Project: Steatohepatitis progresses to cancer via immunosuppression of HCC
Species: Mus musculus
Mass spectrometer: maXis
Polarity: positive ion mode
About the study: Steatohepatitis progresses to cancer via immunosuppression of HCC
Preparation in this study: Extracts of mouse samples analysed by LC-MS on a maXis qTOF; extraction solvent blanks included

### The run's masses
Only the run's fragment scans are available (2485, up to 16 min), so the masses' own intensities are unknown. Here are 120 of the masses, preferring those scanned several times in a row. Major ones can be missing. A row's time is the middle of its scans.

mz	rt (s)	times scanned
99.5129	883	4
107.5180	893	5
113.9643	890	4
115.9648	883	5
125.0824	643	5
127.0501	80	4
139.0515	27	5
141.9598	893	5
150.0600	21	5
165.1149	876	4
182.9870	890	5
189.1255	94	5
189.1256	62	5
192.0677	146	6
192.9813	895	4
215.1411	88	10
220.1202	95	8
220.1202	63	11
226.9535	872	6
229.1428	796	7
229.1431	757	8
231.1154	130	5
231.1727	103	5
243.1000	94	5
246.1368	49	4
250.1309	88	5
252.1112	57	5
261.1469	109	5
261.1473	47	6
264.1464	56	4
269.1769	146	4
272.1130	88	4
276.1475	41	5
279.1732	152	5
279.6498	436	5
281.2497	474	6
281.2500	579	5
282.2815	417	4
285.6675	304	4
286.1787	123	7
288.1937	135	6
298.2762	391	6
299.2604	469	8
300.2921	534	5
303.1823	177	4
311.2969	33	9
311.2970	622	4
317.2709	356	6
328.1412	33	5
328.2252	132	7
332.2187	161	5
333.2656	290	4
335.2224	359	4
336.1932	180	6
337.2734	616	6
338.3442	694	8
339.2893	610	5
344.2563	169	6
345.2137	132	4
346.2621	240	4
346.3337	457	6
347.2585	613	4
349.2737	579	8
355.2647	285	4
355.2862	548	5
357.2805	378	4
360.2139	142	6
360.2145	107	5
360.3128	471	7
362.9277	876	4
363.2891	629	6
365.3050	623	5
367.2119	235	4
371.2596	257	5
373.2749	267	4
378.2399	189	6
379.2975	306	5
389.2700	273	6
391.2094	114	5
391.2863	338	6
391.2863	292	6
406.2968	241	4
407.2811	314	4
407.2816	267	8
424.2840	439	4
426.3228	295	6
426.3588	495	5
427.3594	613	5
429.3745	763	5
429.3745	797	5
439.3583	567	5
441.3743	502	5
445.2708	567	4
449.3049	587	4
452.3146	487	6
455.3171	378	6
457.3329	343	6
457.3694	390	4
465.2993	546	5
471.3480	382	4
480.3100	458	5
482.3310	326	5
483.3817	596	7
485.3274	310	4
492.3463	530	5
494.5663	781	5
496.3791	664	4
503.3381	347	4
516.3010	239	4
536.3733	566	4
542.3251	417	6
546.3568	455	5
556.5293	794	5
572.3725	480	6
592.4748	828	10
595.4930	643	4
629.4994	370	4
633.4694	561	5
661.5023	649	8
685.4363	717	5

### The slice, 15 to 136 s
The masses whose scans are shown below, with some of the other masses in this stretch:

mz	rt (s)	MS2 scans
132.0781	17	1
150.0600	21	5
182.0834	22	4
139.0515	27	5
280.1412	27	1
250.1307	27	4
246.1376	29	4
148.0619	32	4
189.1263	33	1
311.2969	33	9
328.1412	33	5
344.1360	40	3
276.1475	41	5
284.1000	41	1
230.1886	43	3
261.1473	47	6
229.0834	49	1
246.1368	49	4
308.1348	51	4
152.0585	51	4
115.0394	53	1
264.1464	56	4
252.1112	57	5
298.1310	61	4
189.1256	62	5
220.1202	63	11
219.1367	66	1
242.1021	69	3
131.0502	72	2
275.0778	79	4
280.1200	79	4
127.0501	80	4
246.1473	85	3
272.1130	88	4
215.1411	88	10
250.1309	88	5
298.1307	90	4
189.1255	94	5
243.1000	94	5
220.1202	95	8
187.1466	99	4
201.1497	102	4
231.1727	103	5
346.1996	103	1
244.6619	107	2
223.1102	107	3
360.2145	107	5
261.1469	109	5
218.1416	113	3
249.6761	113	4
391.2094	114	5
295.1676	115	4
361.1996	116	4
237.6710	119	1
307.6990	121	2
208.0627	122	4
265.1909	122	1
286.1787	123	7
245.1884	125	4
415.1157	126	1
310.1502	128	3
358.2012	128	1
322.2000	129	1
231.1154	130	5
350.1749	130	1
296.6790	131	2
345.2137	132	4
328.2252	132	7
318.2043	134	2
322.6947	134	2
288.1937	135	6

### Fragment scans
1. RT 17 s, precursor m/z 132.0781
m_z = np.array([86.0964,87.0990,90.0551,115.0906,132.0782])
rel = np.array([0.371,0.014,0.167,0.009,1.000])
Ion formula C4H10N3O2+; adduct and structure open.

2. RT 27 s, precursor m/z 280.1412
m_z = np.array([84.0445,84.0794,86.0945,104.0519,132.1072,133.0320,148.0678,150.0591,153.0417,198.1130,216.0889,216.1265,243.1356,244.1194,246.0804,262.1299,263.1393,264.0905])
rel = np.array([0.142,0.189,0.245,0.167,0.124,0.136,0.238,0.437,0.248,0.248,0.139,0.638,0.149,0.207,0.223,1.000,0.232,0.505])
Best ion formula, uncertain: C11H22NO7+. A better scan would help confirm this. Much of the strong signal is not assigned to this ion.

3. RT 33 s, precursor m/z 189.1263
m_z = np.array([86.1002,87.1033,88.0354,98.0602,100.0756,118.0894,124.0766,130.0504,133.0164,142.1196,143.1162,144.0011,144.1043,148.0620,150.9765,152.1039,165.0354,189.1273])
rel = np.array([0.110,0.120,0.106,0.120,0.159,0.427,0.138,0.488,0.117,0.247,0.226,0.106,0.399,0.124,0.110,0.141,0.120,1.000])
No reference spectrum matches. No formula scored well. Losses from the precursor: CH3NO to 144.1043.

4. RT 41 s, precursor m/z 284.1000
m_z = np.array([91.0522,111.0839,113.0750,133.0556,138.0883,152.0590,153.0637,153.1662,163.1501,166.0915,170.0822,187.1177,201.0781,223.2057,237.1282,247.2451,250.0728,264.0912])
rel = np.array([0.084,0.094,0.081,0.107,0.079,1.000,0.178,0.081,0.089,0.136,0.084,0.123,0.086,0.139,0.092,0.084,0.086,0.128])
Best ion formula, uncertain: C10H14N5O5+.
Assigned peaks: 170.0822 C8H12NO3+; 152.0590 C7H8N2O2+•
Candidates for C10H13N5O5 [M+H]+, with the chance of each: Guanosine, Nc1nc2c(ncn2C2OC(CO)C(O)C2O)c(=O)[nH]1: 0.19; not listed: 0.81

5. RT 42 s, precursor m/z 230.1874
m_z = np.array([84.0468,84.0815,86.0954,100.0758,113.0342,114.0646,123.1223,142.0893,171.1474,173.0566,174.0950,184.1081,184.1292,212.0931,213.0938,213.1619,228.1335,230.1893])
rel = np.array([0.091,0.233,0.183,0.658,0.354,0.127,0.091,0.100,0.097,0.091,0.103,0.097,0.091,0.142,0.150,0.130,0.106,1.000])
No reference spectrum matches. Candidate ion formulas, none certain: C11H24N3O2+, score 0.25. Losses from the precursor: NH3 to 213.1619. By mass alone: 84.0815 C5H10N+. Often a marker: 84.0815 (lysine or pipecolate immonium); isomers are possible.

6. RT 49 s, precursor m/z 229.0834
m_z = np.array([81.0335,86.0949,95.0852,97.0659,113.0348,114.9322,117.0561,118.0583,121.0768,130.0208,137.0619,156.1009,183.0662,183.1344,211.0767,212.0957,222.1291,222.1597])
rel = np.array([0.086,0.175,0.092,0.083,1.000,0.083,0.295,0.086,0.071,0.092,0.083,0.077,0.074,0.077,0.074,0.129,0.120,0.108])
Best ion formula, uncertain: C9H13N2O5+.
Assigned peaks: 121.0768 C7H9N2+; 117.0561 C5H9O3+; 113.0348 C4H5N2O2+; 97.0659 C6H9O+; 95.0852 C7H11+; 81.0335 C5H5O+
Candidates for C9H12N2O5 [M+H]+, with the chance of each: deoxyuridine, O=c1ccn(C2CC(O)C(CO)O2)c(=O)[nH]1: 0.26; not listed: 0.74

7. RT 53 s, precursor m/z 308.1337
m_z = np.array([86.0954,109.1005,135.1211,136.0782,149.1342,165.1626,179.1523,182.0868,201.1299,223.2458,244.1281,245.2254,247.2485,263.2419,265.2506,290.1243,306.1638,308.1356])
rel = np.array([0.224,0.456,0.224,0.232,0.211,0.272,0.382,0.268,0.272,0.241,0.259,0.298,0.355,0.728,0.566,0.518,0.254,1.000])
Best ion formula, uncertain: C12H22NO8+. A better scan would help confirm this. Much of the strong signal is not assigned to this ion.

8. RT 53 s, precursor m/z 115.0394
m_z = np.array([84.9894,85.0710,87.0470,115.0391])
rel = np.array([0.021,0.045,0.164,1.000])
Ion C5H7O3+, likely [M+H]+ of C5H6O3; structure open.

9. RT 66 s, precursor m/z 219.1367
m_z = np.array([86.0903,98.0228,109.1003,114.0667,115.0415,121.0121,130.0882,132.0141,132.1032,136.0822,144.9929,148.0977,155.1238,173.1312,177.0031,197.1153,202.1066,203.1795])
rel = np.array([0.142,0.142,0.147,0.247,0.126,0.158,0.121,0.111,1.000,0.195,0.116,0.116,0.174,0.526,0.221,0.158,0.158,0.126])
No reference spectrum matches. No formula scored well. Losses from the precursor: CH2O2 to 173.1312. By mass alone: 148.0977 C6H14NO3+, 132.1032 C6H14NO2+.

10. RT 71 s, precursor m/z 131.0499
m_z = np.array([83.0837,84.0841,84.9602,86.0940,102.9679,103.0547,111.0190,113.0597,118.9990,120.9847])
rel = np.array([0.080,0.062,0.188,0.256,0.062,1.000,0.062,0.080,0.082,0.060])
Ion formula C9H7O+; adduct and structure open.
Assigned peaks: 103.0547 C8H7+ (CO lost)

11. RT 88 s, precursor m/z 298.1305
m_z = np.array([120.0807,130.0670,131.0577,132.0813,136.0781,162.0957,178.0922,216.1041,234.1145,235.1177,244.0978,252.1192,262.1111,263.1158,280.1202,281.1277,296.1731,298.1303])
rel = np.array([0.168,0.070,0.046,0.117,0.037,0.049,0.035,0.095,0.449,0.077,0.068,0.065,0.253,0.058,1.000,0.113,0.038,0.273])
Level 3: related to the [M+H]+ ion of a known compound, O=CC(NC(Cc1ccccc1)C(=O)O)C(O)C(O)C(O)CO, with -CH2O (-30.0106 Da). Formula C14H19NO6, [M+H]+. The link is tentative.
Assigned peaks: 298.1303 precursor; 280.1202 C14H18NO5+ (H2O lost); 244.0978 C14H14NO3+ (3 H2O lost); 234.1145 C13H16NO3+ (CH2O2 + H2O lost); 132.0813 C9H10N+; 120.0807 C8H10N+

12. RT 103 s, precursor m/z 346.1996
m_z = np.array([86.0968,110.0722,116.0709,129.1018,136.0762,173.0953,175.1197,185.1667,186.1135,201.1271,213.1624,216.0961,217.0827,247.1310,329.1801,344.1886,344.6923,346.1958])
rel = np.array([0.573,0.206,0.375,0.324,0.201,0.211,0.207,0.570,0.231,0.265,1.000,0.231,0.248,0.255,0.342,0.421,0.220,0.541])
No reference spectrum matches. No formula scored well. By mass alone: 116.0709 C5H10NO2+, 86.0968 C5H12N+. Often a marker: 86.0968 (leucine or isoleucine immonium); isomers are possible.

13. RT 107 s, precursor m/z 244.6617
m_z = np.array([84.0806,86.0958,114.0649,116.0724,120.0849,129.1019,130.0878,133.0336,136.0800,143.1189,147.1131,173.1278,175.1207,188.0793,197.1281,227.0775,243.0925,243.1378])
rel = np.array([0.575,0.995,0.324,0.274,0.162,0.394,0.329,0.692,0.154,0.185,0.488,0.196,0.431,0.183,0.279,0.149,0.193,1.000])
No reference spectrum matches. No formula scored well.

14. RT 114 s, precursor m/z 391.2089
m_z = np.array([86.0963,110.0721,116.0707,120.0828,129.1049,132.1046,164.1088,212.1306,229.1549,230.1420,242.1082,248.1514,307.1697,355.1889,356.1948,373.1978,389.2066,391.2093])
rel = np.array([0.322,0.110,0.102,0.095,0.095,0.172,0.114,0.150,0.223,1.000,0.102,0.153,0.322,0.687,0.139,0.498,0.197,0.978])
Ion C17H31N2O8+, likely [M+H]+ of C17H30N2O8; structure open. Class: Carboxylic acids and derivatives.
Assigned peaks: 373.1978 C17H29N2O7+ (H2O lost); 355.1889 C17H27N2O6+ (2 H2O lost); 248.1514 C11H22NO5+; 230.1420 C14H18N2O+•; 229.1549 C11H21N2O3+; 212.1306 C14H16N2+•; 116.0707 C5H10NO2+; 86.0963 C5H12N+

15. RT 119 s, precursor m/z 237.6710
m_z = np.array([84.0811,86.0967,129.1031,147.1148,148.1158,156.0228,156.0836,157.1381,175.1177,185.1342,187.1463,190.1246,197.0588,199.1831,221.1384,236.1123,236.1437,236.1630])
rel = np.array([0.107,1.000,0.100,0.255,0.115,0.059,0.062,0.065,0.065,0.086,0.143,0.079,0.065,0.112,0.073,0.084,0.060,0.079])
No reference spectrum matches. No formula scored well.

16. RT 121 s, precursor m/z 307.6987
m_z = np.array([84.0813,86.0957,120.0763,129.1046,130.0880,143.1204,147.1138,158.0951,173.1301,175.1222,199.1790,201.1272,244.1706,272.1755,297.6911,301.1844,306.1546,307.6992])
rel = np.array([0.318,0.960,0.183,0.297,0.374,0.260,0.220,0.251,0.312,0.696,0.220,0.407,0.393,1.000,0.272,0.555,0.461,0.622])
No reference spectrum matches. No formula scored well. By mass alone: 84.0813 C5H10N+. Often a marker: 84.0813 (lysine or pipecolate immonium); isomers are possible.

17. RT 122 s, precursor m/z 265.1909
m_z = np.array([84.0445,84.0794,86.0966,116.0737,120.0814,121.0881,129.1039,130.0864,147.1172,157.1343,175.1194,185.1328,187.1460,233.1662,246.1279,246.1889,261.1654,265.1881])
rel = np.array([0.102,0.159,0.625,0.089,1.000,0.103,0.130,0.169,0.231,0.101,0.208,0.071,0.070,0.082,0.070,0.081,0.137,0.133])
Ion formula C15H25N2O2+; adduct and structure open.
Assigned peaks: 233.1662 C14H21N2O+ (CH4O lost); 185.1328 C14H17+; 157.1343 C8H17N2O+; 147.1172 C11H15+; 130.0864 C6H12NO2+; 121.0881 C8H11N+•; 120.0814 C8H10N+; 86.0966 C5H12N+; 84.0445 C4H6NO+

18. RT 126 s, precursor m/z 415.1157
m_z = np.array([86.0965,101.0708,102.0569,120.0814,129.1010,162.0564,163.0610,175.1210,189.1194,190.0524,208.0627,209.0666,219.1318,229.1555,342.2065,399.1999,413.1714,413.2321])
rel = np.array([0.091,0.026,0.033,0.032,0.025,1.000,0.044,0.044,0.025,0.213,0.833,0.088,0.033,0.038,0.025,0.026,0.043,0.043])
Ion formula C20H19N2O8+; adduct and structure open.
Assigned peaks: 162.0564 C9H8NO2+

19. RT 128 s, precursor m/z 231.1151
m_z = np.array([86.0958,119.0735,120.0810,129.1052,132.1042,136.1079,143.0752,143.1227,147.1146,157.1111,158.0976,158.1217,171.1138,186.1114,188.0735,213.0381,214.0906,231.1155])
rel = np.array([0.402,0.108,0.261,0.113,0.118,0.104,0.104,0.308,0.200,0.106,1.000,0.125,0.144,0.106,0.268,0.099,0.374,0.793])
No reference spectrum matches. No formula scored well. By mass alone: 158.0976 C11H12N+.

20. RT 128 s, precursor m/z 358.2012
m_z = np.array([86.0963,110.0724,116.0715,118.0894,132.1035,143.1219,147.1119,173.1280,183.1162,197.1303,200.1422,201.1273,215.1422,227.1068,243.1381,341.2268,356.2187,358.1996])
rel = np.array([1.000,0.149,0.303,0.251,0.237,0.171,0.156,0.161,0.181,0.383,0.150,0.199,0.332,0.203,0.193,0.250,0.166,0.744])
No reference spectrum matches. No formula scored well. By mass alone: 116.0715 C5H10NO2+, 86.0963 C5H12N+. Often a marker: 86.0963 (leucine or isoleucine immonium); isomers are possible.

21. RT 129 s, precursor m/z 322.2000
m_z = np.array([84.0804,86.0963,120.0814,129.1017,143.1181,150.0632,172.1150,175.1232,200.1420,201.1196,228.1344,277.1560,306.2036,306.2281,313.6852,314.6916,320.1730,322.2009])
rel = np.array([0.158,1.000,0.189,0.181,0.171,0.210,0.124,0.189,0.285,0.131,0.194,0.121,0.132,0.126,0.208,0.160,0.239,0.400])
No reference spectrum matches. No formula scored well. By mass alone: 120.0814 C8H10N+, 86.0963 C5H12N+, 84.0804 C5H10N+. Often a marker: 120.0814 (phenylalanine immonium), 86.0963 (leucine or isoleucine immonium), 84.0804 (lysine or pipecolate immonium); isomers are possible.

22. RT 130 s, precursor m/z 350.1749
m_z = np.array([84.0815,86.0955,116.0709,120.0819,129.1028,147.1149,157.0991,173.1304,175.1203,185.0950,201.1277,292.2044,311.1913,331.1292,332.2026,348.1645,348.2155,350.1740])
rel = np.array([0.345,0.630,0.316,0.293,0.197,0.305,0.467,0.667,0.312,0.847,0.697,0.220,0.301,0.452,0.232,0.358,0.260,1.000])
Ion formula C14H28N3O5S+; adduct and structure open. A better scan would help confirm this.

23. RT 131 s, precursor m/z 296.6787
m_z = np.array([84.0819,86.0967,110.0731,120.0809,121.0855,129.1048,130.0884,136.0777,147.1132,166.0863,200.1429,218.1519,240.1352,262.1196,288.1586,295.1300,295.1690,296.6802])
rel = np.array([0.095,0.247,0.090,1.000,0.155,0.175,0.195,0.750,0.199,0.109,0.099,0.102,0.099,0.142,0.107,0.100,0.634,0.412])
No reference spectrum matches. No formula scored well. By mass alone: 86.0967 C5H12N+, 84.0819 C5H10N+. Often a marker: 86.0967 (leucine or isoleucine immonium); isomers are possible.

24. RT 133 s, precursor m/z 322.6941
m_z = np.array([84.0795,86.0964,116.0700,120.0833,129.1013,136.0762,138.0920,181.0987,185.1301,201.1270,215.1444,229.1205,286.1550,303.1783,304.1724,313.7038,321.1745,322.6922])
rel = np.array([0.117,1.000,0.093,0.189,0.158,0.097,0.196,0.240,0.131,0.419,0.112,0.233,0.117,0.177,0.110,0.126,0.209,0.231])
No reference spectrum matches. No formula scored well. By mass alone: 86.0964 C5H12N+. Often a marker: 86.0964 (leucine or isoleucine immonium); isomers are possible.

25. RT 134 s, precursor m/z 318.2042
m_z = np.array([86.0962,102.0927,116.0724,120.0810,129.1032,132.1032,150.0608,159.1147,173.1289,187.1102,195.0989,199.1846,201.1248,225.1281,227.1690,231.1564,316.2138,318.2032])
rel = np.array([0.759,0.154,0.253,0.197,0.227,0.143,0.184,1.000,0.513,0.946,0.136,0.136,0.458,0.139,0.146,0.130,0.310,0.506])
Ion C14H28N3O5+, likely [M+H]+ of C14H27N3O5; structure open. A better scan would help confirm this.
Assigned peaks: 318.2032 precursor; 201.1248 C9H17N2O3+; 195.0989 C6H15N2O5+; 187.1102 C11H13N3+•; 173.1289 C8H17N2O2+; 132.1032 C6H14NO2+; 129.1032 C6H13N2O+; 120.0810 C8H10N+; 86.0962 C5H12N+

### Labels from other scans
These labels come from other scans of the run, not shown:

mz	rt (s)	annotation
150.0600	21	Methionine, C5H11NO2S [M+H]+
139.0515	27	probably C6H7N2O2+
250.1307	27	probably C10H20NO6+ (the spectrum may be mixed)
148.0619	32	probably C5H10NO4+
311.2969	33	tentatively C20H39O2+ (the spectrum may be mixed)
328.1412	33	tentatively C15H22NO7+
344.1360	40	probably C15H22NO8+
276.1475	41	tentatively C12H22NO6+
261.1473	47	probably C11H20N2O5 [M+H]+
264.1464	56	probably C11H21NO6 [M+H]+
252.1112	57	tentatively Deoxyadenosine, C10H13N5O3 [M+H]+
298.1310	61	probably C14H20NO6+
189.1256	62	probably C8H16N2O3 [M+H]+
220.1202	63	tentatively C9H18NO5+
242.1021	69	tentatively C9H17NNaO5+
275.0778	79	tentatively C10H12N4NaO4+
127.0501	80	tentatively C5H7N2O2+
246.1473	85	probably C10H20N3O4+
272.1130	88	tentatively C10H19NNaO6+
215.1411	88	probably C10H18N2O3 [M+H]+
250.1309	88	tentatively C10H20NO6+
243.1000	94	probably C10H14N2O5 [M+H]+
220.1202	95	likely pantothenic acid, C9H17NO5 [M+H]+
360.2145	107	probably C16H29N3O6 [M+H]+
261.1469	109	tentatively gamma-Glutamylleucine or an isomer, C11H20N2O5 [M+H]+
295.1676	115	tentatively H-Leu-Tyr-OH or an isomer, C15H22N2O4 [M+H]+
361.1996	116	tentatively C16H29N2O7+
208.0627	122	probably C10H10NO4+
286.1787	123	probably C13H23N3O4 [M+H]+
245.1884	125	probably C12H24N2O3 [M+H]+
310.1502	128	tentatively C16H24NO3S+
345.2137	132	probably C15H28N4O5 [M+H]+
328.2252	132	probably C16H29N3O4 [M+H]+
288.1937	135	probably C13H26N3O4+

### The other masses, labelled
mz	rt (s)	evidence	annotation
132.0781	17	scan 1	probably C4H10N3O2+
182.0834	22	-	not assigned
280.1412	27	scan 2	tentatively C11H22NO7+ (the spectrum may be mixed)
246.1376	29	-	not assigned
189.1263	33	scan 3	not assigned
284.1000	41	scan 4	tentatively C10H14N5O5+
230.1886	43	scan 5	not assigned
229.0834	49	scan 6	tentatively C9H13N2O5+
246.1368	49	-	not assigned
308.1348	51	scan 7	tentatively C12H22NO8+ (the spectrum may be mixed)
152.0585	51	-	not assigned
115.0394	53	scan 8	probably C5H6O3 [M+H]+
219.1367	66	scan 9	not assigned
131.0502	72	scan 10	C9H7O+
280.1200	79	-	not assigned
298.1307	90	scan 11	probably C14H19NO6 [M+H]+
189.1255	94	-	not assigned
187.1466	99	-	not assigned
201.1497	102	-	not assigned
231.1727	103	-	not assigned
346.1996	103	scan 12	not assigned
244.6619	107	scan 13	not assigned
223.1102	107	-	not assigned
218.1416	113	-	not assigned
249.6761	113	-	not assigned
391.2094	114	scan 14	probably C17H30N2O8 [M+H]+
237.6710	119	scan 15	not assigned
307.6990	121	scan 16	not assigned
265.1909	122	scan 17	C15H25N2O2+
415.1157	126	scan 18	C20H19N2O8+
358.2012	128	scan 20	not assigned
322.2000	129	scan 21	not assigned
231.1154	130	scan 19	not assigned
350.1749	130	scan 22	probably C14H28N3O5S+
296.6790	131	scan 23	not assigned
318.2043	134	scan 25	probably C14H27N3O5 [M+H]+
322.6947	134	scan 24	not assigned